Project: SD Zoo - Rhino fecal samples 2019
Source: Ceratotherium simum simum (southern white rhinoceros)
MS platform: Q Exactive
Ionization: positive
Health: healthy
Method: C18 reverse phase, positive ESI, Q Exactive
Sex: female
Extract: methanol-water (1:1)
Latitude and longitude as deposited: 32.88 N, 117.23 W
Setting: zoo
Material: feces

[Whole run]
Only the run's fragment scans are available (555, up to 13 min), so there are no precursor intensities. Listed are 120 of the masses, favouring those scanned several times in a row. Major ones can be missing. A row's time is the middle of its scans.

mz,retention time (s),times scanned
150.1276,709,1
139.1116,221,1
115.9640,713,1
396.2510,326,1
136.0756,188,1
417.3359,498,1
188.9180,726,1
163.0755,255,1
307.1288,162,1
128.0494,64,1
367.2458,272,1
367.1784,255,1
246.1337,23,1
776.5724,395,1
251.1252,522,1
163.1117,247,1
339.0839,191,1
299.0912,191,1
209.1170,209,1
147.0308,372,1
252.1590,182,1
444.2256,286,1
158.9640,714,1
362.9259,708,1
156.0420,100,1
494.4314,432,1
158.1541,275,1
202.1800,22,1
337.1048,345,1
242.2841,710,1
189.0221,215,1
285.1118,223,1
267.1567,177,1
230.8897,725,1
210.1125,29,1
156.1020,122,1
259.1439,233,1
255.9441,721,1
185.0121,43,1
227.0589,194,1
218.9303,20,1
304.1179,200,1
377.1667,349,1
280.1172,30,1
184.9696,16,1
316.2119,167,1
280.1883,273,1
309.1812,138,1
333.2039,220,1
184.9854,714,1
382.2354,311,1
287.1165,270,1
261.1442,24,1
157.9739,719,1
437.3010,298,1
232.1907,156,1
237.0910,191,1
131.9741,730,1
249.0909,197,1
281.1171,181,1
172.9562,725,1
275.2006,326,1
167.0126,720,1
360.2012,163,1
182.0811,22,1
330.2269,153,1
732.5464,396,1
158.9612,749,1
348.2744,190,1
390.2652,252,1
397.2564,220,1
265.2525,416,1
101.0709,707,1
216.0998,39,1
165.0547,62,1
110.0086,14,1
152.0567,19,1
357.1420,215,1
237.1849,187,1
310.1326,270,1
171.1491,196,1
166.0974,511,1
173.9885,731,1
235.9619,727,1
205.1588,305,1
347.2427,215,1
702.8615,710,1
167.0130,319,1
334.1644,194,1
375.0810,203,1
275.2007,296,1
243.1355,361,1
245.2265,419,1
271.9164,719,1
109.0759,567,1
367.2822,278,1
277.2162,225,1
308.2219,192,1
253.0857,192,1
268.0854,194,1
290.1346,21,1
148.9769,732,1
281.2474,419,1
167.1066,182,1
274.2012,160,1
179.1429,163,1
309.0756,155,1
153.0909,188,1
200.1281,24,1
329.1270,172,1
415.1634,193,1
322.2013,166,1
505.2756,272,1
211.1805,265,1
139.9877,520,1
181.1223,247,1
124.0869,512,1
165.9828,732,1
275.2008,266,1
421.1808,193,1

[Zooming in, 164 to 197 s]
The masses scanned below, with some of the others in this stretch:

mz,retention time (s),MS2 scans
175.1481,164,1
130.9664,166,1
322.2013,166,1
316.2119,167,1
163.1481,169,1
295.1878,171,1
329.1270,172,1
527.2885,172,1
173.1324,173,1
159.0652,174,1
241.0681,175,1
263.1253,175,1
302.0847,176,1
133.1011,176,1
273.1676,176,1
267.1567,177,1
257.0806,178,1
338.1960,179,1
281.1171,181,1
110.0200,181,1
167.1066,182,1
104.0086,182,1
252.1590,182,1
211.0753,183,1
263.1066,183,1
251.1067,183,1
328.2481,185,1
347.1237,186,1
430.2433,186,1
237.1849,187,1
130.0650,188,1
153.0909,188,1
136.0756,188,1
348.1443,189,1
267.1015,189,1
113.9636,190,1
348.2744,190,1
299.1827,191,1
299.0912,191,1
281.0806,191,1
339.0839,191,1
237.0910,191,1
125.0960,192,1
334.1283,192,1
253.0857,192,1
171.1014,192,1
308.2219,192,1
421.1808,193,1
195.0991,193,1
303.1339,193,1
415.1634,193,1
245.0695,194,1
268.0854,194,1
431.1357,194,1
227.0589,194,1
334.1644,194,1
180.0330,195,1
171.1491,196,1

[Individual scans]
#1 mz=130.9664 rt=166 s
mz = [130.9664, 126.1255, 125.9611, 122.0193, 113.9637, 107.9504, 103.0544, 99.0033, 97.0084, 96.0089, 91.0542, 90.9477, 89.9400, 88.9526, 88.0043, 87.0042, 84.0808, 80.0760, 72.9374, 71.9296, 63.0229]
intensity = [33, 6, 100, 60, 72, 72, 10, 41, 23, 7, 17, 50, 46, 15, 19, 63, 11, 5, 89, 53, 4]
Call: Probably not a sample metabolite as such: iron adduct ion, FeC2H5NO2+.

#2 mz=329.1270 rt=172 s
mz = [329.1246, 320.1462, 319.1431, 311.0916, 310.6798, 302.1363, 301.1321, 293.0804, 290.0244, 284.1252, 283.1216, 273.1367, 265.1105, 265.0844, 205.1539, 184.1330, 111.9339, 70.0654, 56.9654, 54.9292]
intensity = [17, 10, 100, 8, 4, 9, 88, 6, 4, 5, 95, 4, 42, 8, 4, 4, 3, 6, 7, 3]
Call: Mass differences fit CO to 301.1321, CH2O2 to 283.1216, CH2O2 + H2O to 265.1105. Low-mass fragments fit 70.0654 C4H8N+.

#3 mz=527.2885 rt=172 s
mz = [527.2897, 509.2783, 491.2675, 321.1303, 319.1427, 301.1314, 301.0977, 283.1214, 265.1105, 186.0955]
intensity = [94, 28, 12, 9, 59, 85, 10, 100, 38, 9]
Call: Tentative formulas, best first: C31H40N2NaO4+ 0.11. Mass differences fit H2O to 509.2783, 2 H2O to 491.2675.

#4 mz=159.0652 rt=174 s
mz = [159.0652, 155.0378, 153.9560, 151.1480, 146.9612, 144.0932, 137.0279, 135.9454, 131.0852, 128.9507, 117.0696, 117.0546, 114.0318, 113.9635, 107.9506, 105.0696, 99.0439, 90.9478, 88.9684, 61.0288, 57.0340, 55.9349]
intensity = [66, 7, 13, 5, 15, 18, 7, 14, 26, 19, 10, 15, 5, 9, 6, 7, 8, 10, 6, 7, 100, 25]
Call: Tentative composition C7H11O4+. May be an in-source fragment.

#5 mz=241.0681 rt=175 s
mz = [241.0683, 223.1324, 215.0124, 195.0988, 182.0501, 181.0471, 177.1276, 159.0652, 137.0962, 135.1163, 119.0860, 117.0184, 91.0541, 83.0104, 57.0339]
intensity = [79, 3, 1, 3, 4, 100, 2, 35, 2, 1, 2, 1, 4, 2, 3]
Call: Likely triacetin, CC(=O)OCC(COC(C)=O)OC(C)=O (C9H14O6, [M+Na]+).
Possible structures for C9H14O6 [M+Na]+ (probability): triacetin, CC(=O)OCC(COC(C)=O)OC(C)=O 89%; not listed 11%

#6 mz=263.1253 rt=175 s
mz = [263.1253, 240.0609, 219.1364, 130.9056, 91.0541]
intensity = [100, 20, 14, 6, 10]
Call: C13H20NaO4+; most likely C13H20O4 as [M+Na]+. No structure assigned.

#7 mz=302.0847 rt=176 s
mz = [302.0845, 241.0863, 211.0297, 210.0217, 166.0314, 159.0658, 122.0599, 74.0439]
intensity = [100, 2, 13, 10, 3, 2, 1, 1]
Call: Tentative formulas, best first: C16H16NO3S+ 0.70. The first would be C16H15NO3S as [M+H]+. Low-mass fragments fit 122.0599 C7H8NO+.

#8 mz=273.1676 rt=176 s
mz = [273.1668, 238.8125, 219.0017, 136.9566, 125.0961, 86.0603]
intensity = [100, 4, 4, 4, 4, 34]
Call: Composition C12H26NaO5+; not identified further. This ion alone may not settle the call.

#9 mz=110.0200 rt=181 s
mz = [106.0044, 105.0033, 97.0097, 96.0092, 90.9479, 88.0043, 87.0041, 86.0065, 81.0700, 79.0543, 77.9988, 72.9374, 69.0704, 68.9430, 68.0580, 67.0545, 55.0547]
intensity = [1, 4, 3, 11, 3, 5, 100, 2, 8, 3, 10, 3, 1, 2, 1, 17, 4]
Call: No confident match or formula.

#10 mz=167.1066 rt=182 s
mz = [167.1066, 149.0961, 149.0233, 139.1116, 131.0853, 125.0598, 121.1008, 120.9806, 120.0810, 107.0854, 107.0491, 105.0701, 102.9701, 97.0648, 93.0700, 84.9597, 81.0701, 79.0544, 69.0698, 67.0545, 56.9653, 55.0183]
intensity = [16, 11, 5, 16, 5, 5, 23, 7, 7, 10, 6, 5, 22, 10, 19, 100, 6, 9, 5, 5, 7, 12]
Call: Composition C10H15O2+; not identified further.

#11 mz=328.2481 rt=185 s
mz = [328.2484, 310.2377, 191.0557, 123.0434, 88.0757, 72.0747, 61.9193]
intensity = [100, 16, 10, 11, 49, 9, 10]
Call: Tentative composition C18H34NO4+.
Possible structures for C18H33NO4 [M+H]+ (probability): 14-morpholin-4-yl-14-oxotetradecanoic acid, O=C(O)CCCCCCCCCCCCC(=O)N1CCOCC1 34%; not listed 66%

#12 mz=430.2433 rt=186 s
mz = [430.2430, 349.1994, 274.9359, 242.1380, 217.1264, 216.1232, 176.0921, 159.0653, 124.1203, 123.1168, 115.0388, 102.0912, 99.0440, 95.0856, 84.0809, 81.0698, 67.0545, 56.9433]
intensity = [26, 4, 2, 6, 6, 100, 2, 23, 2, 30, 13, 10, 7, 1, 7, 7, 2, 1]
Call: Likely COC(=O)CCC(=O)OCCN1C(C)(C)CC(OC(=O)CCC(=O)OC)CC1(C)C (C21H35NO8, [M+H]+). Likely class: Carboxylic acids and derivatives.
Possible structures for C21H35NO8 [M+H]+ (probability): COC(=O)CCC(=O)OCCN1C(C)(C)CC(OC(=O)CCC(=O)OC)CC1(C)C 78%; not listed 22%

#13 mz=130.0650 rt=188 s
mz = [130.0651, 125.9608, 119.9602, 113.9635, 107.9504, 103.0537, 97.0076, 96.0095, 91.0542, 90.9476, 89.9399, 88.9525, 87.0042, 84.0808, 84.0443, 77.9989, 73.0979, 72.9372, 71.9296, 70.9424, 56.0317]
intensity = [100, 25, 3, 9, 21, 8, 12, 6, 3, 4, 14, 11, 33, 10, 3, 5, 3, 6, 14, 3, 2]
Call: Tentative composition C9H8N+. Some main peaks are unassigned, so the spectrum may be mixed.

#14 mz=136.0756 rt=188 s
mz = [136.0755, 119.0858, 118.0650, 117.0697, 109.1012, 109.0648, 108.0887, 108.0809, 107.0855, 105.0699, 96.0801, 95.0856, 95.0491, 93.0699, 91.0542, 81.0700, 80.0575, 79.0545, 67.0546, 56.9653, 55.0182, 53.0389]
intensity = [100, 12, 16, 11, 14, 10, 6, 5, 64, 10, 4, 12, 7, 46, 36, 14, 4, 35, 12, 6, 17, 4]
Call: Mass differences fit H2O to 118.0650, HCN to 109.0648, HNCO to 93.0699, CH3NO to 91.0542. Low-mass fragments fit 118.0650 C8H8N+, 93.0699 C7H9+, 91.0542 C7H7+, 79.0545 C6H7+, 55.0182 C3H3O+.

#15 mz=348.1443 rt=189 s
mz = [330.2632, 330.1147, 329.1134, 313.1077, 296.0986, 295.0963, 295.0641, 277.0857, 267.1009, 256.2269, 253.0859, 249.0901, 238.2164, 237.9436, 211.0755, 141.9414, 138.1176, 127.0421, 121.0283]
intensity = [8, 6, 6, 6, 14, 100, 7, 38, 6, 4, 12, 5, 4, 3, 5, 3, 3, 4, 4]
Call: C18H22NO6+; most likely C18H18O6 as [M+NH4]+. No structure assigned.
Possible structures for C18H18O6 [M+NH4]+ (probability): O=C(O)CCc1ccc(O)c(-c2cc(CCC(=O)O)ccc2O)c1 12%; not listed 88%

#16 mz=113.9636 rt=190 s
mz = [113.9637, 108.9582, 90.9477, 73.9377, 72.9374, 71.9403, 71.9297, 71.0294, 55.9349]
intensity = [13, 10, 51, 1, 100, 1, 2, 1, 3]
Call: Probably not a sample metabolite as such: iron adduct ion, FeC2H4NO+.

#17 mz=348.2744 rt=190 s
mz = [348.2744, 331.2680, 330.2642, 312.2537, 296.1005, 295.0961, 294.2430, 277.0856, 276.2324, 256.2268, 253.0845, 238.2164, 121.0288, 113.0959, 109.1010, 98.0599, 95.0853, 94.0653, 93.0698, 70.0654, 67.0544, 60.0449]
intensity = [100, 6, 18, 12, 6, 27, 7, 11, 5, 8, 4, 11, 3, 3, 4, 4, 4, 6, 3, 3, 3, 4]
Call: C18H38NO5+; most likely C18H37NO5 as [M+H]+. No structure assigned.
Possible structures for C18H37NO5 [M+H]+ (probability): OCCCCCCCCCCCCC(O)C1NC(CO)C(O)C1O 18%; Broussonetine M, OCCCC(O)CCCCCCCCCC1NC(CO)C(O)C1O 13%; OCCCCC(O)CCCCCCCCC1NC(CO)C(O)C1O 8%; not listed 61%

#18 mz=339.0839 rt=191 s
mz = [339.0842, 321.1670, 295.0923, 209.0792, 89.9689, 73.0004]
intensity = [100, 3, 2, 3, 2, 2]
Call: Tentative composition C17H16NaO6+. This scan alone may not settle the call.

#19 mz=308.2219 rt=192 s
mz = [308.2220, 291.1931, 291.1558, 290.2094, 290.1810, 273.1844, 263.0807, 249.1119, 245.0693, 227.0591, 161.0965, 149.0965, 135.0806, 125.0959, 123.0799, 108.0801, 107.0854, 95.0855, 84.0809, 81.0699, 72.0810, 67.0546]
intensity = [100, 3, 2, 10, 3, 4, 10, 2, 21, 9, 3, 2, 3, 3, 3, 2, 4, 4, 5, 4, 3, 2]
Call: Tentative composition C18H30NO3+.

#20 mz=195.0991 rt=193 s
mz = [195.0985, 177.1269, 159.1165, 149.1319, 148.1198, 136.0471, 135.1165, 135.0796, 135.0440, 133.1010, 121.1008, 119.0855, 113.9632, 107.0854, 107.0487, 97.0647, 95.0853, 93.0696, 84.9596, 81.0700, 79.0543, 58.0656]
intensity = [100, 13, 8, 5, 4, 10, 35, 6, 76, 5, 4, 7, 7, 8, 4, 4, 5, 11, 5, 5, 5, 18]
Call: Tentative composition C9H16NaO3+. This spectrum alone may not be enough to confirm it.

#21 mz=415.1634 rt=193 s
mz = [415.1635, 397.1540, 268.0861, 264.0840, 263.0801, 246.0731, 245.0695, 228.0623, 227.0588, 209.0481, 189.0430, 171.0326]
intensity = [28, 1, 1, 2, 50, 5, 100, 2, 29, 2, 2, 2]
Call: No annotation.

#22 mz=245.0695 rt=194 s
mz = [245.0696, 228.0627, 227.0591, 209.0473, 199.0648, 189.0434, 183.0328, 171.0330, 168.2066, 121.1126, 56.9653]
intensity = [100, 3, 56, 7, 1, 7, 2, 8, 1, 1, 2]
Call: Reads as metal adduct ion.

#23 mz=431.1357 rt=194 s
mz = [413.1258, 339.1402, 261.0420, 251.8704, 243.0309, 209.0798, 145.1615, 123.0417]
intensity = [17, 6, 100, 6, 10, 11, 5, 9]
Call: Mass differences fit H2O to 413.1258.

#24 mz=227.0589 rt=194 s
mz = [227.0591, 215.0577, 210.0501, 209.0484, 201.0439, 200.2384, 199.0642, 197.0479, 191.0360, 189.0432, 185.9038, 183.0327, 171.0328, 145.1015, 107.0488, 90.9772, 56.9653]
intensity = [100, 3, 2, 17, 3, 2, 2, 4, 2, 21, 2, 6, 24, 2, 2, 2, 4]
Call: Reads as metal adduct ion.

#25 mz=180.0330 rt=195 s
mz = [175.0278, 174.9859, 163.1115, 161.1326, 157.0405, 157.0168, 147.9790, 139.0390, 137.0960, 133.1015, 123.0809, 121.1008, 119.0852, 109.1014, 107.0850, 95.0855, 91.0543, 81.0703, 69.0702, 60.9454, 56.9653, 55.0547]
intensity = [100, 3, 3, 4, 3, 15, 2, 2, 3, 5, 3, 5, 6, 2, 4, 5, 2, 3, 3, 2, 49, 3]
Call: Probably not a sample metabolite as such: calcium adduct ion, CaC7H10NO2+.

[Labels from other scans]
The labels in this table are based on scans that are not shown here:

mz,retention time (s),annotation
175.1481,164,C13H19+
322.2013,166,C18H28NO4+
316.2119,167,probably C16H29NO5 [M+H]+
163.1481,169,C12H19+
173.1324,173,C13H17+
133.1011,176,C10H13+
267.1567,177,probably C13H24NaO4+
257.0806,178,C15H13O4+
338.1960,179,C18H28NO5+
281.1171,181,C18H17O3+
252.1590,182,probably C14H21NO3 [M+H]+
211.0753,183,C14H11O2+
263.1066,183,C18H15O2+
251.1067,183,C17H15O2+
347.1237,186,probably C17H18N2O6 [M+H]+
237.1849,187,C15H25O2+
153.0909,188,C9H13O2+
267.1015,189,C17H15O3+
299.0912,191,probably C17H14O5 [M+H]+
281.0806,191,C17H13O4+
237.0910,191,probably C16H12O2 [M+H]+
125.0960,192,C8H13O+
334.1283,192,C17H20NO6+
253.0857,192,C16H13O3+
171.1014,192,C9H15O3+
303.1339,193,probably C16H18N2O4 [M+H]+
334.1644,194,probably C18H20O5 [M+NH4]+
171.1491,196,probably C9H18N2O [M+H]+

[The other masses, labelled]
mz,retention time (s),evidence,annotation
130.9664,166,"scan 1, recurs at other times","probably an iron adduct ion (perhaps background, or a peak's tail)"
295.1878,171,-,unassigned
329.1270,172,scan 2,unassigned
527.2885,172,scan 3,unassigned
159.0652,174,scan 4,tentatively C7H11O4+
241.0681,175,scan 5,"likely triacetin, C9H14O6 [M+Na]+"
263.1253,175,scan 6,probably C13H20O4 [M+Na]+
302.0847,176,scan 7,unassigned
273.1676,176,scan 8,probably C12H26NaO5+
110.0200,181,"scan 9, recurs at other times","unassigned (perhaps background, or a peak's tail)"
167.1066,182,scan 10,probably C10H15O2+
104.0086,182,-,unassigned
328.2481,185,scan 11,tentatively C18H34NO4+
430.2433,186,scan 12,"likely COC(=O)CCC(=O)OCCN1C(C)(C)CC(OC(=O)CCC(=O)OC)CC1(C)C, C21H35NO8 [M+H]+, usually a lab contaminant"
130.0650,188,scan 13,tentatively C9H8N+ (the spectrum may be mixed)
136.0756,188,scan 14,unassigned
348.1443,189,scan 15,probably C18H18O6 [M+NH4]+
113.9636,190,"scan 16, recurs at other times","probably an iron adduct ion (perhaps background, or a peak's tail)"
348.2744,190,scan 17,probably C18H37NO5 [M+H]+
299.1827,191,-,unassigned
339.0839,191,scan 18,tentatively C17H16NaO6+
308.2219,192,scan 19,tentatively C18H30NO3+
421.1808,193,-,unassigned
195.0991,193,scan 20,tentatively C9H16NaO3+
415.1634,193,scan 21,unassigned
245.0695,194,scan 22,probably a metal adduct ion
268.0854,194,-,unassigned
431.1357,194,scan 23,unassigned
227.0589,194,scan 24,probably a metal adduct ion
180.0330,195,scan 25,probably a calcium adduct ion